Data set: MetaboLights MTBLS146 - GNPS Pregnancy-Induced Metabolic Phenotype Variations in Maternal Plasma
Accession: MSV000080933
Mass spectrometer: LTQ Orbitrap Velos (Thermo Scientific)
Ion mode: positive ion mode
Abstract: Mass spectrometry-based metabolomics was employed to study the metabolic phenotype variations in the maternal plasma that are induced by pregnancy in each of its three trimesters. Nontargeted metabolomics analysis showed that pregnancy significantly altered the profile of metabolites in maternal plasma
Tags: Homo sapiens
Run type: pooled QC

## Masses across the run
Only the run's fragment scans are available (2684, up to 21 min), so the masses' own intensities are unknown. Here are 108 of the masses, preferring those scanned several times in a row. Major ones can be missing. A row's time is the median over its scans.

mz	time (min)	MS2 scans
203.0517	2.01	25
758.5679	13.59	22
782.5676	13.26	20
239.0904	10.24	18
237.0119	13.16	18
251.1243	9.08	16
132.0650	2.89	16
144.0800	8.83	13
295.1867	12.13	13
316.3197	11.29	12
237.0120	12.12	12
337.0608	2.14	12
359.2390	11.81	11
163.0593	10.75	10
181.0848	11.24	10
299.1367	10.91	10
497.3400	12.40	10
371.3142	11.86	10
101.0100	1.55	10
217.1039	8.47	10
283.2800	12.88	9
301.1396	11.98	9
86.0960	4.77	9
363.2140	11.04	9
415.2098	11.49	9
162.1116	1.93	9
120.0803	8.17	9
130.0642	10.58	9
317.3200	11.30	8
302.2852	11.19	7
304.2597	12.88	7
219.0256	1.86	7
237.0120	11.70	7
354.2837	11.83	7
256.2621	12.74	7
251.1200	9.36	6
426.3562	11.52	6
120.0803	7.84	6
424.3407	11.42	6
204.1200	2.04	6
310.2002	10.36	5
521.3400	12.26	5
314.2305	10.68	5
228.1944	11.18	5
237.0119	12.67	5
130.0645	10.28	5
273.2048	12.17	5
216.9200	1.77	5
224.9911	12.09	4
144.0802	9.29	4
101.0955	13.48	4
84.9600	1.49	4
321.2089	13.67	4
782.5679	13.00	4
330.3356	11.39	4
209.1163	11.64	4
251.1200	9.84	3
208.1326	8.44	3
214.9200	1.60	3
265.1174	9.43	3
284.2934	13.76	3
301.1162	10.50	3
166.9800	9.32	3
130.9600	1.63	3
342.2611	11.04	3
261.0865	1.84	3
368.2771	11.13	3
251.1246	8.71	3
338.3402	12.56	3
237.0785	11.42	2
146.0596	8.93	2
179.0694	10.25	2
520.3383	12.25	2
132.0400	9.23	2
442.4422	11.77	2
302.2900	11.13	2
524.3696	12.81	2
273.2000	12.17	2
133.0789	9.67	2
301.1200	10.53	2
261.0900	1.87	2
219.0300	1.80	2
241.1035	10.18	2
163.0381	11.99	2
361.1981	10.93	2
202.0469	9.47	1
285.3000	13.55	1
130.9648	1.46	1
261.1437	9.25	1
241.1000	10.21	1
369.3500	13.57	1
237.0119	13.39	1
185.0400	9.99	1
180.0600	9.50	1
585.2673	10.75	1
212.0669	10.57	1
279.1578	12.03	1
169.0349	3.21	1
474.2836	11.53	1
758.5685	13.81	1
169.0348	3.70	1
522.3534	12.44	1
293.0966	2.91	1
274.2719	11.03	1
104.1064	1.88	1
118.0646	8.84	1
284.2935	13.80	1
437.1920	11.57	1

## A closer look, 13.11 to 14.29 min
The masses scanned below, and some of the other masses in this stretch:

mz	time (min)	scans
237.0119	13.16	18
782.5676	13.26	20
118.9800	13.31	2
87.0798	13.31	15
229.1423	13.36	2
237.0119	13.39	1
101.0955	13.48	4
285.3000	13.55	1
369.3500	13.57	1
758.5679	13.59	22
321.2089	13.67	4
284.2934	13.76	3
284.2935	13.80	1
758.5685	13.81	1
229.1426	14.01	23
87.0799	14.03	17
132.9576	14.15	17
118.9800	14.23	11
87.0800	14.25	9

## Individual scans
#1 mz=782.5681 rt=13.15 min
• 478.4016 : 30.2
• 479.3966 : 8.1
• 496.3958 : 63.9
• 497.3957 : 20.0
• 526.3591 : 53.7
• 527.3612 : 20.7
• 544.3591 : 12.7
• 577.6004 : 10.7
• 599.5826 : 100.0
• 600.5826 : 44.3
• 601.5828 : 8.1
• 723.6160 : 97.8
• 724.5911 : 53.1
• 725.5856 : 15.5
Tentatively the lipid PC 36:4 (C44H80NO8P, [M+H]+). A better scan would help confirm this.
Assigned peaks:
  478.4016 C26H57NO4P+

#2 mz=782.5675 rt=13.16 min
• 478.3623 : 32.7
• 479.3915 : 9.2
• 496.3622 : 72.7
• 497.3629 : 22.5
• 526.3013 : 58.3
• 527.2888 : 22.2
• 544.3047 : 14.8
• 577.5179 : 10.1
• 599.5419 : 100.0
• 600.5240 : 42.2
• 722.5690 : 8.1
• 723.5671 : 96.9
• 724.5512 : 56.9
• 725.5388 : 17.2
Tentatively the lipid PC 36:4 (C44H80NO8P, [M+H]+). A better scan would help confirm this.
Assigned peaks:
  478.3623 C25H53NO5P+
  544.3047 C27H47NO8P+
  577.5179 C37H69O4+
  599.5419 C40H71O3+ (loss of C4H10NO5P)
  723.5671 C43H80O6P+ (loss of CHNO2)

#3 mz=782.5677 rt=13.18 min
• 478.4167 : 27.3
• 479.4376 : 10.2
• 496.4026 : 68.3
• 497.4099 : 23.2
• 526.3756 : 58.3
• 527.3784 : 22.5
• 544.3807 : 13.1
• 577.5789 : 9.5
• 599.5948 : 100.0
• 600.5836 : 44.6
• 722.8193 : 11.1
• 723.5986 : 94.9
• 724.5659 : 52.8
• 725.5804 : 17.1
Tentative composition C44H81NO8P+.

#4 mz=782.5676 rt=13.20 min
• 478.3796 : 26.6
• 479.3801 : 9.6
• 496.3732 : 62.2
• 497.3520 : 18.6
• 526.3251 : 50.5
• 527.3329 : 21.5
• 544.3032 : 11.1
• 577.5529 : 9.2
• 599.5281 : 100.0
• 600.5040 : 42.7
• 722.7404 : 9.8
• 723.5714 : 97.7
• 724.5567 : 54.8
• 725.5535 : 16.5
Tentatively the lipid PC 36:4 (C44H80NO8P, [M+H]+). A better scan would help confirm this.
Assigned peaks:
  496.3732 C25H55NO6P+
  526.3251 C28H49NO6P+
  544.3032 C27H47NO8P+
  725.5535 C42H78O7P+ (loss of C2H3NO)

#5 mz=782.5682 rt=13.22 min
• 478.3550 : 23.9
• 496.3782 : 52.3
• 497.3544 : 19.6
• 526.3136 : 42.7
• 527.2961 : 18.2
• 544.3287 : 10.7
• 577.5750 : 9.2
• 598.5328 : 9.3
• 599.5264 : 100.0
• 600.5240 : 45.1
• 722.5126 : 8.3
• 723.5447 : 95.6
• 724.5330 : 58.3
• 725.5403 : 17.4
Tentative composition C44H81NO8P+. A better scan would help confirm this.

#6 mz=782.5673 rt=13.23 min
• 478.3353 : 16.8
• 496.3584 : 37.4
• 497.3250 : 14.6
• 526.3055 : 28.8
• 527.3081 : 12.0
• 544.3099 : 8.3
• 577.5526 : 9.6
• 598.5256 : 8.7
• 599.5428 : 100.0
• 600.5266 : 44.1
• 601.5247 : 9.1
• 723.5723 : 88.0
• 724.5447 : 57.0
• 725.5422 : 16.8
Tentatively the lipid PC 36:4 (C44H80NO8P, [M+H]+). A better scan would help confirm this.
Assigned peaks:
  497.3250 C24H50O8P+
  599.5428 C40H71O3+ (loss of C4H10NO5P)
  601.5247 C39H69O4+ (loss of C5H12NO4P)
  725.5422 C42H78O7P+ (loss of C2H3NO)

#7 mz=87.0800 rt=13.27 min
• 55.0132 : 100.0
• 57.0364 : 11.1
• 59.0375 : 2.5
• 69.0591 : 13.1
Tentative composition C5H11O+. Some main peaks are unassigned, so the spectrum may be mixed.

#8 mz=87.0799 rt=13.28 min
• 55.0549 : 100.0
Likely formula C5H10O ([M+H]+, ion C5H11O+).
Assigned peaks:
  55.0549 C4H7+ (loss of CH4O)
Chance of each structure for C5H10O [M+H]+:
  2-methylbutanal, CCC(C)C=O 0.32
  Methyl isopropyl ketone, CC(=O)C(C)C 0.04
  2-Pentanone, CCCC(C)=O 0.03
  other 0.61

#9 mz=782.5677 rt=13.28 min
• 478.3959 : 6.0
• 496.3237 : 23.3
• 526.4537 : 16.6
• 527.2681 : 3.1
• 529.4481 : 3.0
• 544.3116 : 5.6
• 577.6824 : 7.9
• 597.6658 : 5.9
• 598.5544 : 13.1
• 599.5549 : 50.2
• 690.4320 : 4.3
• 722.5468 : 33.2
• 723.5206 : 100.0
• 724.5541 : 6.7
Tentative composition C44H81NO8P+.
Assigned peaks:
  598.5544 C40H72NO2+ (loss of C4H9O6P)
  599.5549 C37H76O3P+ (loss of C7H5NO5)
  722.5468 C42H77NO6P+ (loss of C2H4O2)

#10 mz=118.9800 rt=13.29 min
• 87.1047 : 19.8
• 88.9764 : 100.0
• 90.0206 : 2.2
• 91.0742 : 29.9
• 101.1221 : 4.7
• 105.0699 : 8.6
Likely inorganic or metal-containing ion. A better scan would help confirm this.

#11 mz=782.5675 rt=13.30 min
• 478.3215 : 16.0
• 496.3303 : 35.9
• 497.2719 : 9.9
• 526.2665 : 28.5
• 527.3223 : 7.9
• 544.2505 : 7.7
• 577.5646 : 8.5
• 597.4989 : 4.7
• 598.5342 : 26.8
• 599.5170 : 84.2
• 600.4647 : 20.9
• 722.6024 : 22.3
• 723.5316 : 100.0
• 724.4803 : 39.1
Tentatively the lipid PC 36:4 (C44H80NO8P, [M+H]+). A better scan would help confirm this.
Assigned peaks:
  723.5316 C42H76O7P+ (loss of C2H5NO)

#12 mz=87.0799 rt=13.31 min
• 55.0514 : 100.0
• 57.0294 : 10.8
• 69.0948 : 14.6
The ion is C5H11O+. A better scan would help confirm this. Some main peaks are unassigned, so the spectrum may be mixed.

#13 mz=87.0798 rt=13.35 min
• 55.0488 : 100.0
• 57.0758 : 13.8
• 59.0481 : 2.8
The ion is C5H11O+. A better scan would help confirm this. Some main peaks are unassigned, so the spectrum may be mixed.

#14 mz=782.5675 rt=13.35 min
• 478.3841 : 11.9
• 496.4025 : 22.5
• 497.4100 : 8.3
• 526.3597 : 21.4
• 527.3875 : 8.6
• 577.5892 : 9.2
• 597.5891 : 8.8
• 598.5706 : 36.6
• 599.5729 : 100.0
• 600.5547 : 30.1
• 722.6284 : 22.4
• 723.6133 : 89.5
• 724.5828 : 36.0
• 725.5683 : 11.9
Tentatively the lipid PC 36:4 (C44H80NO8P, [M+H]+).
Assigned peaks:
  496.4025 C29H54NO5+
  497.4100 C30H58O3P+
  527.3875 C30H56O5P+

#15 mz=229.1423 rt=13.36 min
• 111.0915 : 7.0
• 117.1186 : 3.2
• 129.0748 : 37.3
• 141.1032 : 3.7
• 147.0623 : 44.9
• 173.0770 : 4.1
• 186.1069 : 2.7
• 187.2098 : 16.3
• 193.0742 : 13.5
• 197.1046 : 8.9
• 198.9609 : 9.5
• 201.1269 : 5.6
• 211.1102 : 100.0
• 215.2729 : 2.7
Tentative composition C12H21O4+. A better scan would help confirm this. Some main peaks are unassigned, so the spectrum may be mixed.

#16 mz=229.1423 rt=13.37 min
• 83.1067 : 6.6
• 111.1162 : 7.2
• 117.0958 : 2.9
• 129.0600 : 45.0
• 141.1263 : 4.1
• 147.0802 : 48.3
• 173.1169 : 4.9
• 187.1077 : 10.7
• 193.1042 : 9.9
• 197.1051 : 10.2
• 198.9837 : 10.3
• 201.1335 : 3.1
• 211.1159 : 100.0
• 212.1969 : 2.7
Tentative composition C12H21O4+. A better scan would help confirm this. Some main peaks are unassigned, so the spectrum may be mixed.

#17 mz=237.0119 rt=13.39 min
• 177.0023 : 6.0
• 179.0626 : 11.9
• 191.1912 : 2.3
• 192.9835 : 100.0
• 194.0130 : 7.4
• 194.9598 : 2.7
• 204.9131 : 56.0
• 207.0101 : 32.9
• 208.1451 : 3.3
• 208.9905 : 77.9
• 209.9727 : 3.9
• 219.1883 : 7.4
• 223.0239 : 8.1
Likely inorganic or metal-containing ion. A better scan would help confirm this.

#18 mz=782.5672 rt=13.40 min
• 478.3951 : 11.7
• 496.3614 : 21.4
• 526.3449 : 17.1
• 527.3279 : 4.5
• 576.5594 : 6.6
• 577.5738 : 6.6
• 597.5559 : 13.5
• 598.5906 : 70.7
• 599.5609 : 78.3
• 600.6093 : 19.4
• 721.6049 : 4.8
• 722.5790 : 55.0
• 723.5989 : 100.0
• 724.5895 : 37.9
Tentative composition C44H81NO8P+.
Assigned peaks:
  577.5738 C42H73+
  598.5906 C41H76NO+ (loss of C3H5O7P)
  599.5609 C37H75O5+ (loss of C7H6NO3P)
  600.6093 C41H78NO+ (loss of C3H3O7P)

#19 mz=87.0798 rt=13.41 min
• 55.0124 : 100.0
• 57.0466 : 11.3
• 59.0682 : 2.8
Tentative composition C5H11O+. A better scan would help confirm this. Some main peaks are unassigned, so the spectrum may be mixed.

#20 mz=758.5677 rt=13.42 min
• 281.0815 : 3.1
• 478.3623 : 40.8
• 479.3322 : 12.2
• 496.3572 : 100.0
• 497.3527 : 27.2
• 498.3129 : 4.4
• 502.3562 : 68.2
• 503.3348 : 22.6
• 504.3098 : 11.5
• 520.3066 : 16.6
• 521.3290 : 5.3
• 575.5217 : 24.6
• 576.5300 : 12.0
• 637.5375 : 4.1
Tentatively the lipid PC 34:2 (C42H80NO8P, [M+H]+). A better scan would help confirm this.
Assigned peaks:
  478.3623 C25H53NO5P+
  496.3572 C28H51NO4P+
  504.3098 C25H47NO7P+
  520.3066 C25H47NO8P+

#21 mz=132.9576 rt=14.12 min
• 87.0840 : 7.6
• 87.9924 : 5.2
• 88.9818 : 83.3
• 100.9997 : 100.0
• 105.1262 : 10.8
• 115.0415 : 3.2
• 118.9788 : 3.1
Likely inorganic or metal-containing ion. A better scan would help confirm this.

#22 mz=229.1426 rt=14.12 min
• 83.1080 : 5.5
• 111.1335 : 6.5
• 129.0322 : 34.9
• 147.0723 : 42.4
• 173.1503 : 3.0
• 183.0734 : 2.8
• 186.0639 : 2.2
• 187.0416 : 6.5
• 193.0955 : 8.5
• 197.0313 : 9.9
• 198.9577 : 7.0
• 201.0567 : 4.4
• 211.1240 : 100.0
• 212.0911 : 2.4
Tentative composition C12H21O4+. A better scan would help confirm this. Some main peaks are unassigned, so the spectrum may be mixed.

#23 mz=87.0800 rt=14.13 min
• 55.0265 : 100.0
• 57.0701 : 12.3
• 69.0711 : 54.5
The ion is C5H11O+. A better scan would help confirm this. Some main peaks are unassigned, so the spectrum may be mixed.

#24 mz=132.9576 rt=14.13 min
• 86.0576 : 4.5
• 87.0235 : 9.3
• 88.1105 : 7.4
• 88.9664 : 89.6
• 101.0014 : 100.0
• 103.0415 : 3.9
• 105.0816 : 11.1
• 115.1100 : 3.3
Likely inorganic or metal-containing ion. A better scan would help confirm this.

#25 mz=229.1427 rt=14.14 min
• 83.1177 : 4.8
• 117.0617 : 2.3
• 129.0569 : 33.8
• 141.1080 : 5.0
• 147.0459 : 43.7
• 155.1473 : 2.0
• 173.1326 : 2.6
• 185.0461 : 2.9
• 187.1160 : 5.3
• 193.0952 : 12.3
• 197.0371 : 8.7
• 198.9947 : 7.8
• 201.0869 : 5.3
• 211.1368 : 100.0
Tentative composition C12H21O4+. A better scan would help confirm this. Some main peaks are unassigned, so the spectrum may be mixed.

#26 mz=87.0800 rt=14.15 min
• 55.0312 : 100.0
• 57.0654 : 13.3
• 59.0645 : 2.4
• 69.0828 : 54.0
The ion is C5H11O+. A better scan would help confirm this. Some main peaks are unassigned, so the spectrum may be mixed.

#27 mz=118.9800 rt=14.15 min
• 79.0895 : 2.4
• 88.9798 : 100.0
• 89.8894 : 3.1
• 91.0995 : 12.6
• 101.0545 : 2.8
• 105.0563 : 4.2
Likely inorganic or metal-containing ion. A better scan would help confirm this.

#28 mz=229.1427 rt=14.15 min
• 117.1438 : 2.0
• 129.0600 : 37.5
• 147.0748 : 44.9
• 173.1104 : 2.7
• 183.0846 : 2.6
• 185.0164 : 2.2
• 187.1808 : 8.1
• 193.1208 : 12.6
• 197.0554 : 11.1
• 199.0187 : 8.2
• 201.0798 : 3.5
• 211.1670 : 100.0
Tentative composition C12H21O4+. A better scan would help confirm this. Some main peaks are unassigned, so the spectrum may be mixed.

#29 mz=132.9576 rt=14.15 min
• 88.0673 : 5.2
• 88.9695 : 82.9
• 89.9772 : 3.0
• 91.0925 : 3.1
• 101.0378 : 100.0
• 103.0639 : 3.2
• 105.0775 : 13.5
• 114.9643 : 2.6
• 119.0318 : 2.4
Likely inorganic or metal-containing ion. A better scan would help confirm this.

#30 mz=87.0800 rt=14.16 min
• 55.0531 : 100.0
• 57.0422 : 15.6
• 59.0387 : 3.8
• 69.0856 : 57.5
Tentative composition C5H11O+.
Assigned peaks:
  55.0531 C4H7+ (loss of CH4O)
Chance of each structure for C5H10O [M+H]+:
  2-methylbutanal, CCC(C)C=O 0.32
  other 0.68

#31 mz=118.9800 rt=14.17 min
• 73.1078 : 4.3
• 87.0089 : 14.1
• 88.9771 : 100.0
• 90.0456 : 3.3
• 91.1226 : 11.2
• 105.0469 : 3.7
Likely inorganic or metal-containing ion. A better scan would help confirm this.

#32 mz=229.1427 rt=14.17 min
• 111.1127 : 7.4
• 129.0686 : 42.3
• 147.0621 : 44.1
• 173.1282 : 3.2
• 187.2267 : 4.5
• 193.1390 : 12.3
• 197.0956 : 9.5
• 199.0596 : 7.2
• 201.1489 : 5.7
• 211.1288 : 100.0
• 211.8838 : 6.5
Tentative composition C12H21O4+. A better scan would help confirm this.

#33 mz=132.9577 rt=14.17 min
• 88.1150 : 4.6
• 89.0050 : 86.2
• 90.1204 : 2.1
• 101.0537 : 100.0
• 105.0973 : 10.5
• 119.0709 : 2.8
Likely inorganic or metal-containing ion. A better scan would help confirm this.

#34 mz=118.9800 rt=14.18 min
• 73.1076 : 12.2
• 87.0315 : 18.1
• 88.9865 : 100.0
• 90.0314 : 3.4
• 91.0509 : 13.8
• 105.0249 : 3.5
Likely inorganic or metal-containing ion. A better scan would help confirm this.

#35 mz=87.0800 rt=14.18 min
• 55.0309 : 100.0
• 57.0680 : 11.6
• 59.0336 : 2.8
The ion is C5H11O+. A better scan would help confirm this. Some main peaks are unassigned, so the spectrum may be mixed.

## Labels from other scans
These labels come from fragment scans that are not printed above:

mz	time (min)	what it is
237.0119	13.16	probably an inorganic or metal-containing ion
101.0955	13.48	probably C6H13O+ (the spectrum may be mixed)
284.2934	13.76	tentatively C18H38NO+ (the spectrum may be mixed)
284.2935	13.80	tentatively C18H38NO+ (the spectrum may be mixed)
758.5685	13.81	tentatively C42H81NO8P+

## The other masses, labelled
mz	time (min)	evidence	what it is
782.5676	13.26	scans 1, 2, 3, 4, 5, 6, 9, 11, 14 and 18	tentatively PC 36:4, C44H80NO8P [M+H]+
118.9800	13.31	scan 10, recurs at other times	probably an inorganic or metal-containing ion (perhaps background, or a peak's tail)
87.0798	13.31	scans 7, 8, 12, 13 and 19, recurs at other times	probably C5H10O [M+H]+ (perhaps background, or a peak's tail)
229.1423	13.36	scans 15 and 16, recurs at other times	tentatively C12H21O4+ (the spectrum may be mixed) (perhaps background, or a peak's tail)
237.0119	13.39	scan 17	probably an inorganic or metal-containing ion
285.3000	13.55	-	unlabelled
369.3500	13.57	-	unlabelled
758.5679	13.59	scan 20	tentatively PC 34:2, C42H80NO8P [M+H]+
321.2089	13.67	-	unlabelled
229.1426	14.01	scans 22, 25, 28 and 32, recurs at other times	tentatively C12H21O4+ (the spectrum may be mixed) (perhaps background, or a peak's tail)
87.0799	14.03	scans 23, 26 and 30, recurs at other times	probably C5H11O+ (the spectrum may be mixed) (perhaps background, or a peak's tail)
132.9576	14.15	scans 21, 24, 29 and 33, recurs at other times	probably an inorganic or metal-containing ion (perhaps background, or a peak's tail)
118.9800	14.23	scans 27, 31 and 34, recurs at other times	probably an inorganic or metal-containing ion (perhaps background, or a peak's tail)
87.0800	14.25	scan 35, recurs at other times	probably C5H11O+ (the spectrum may be mixed) (perhaps background, or a peak's tail)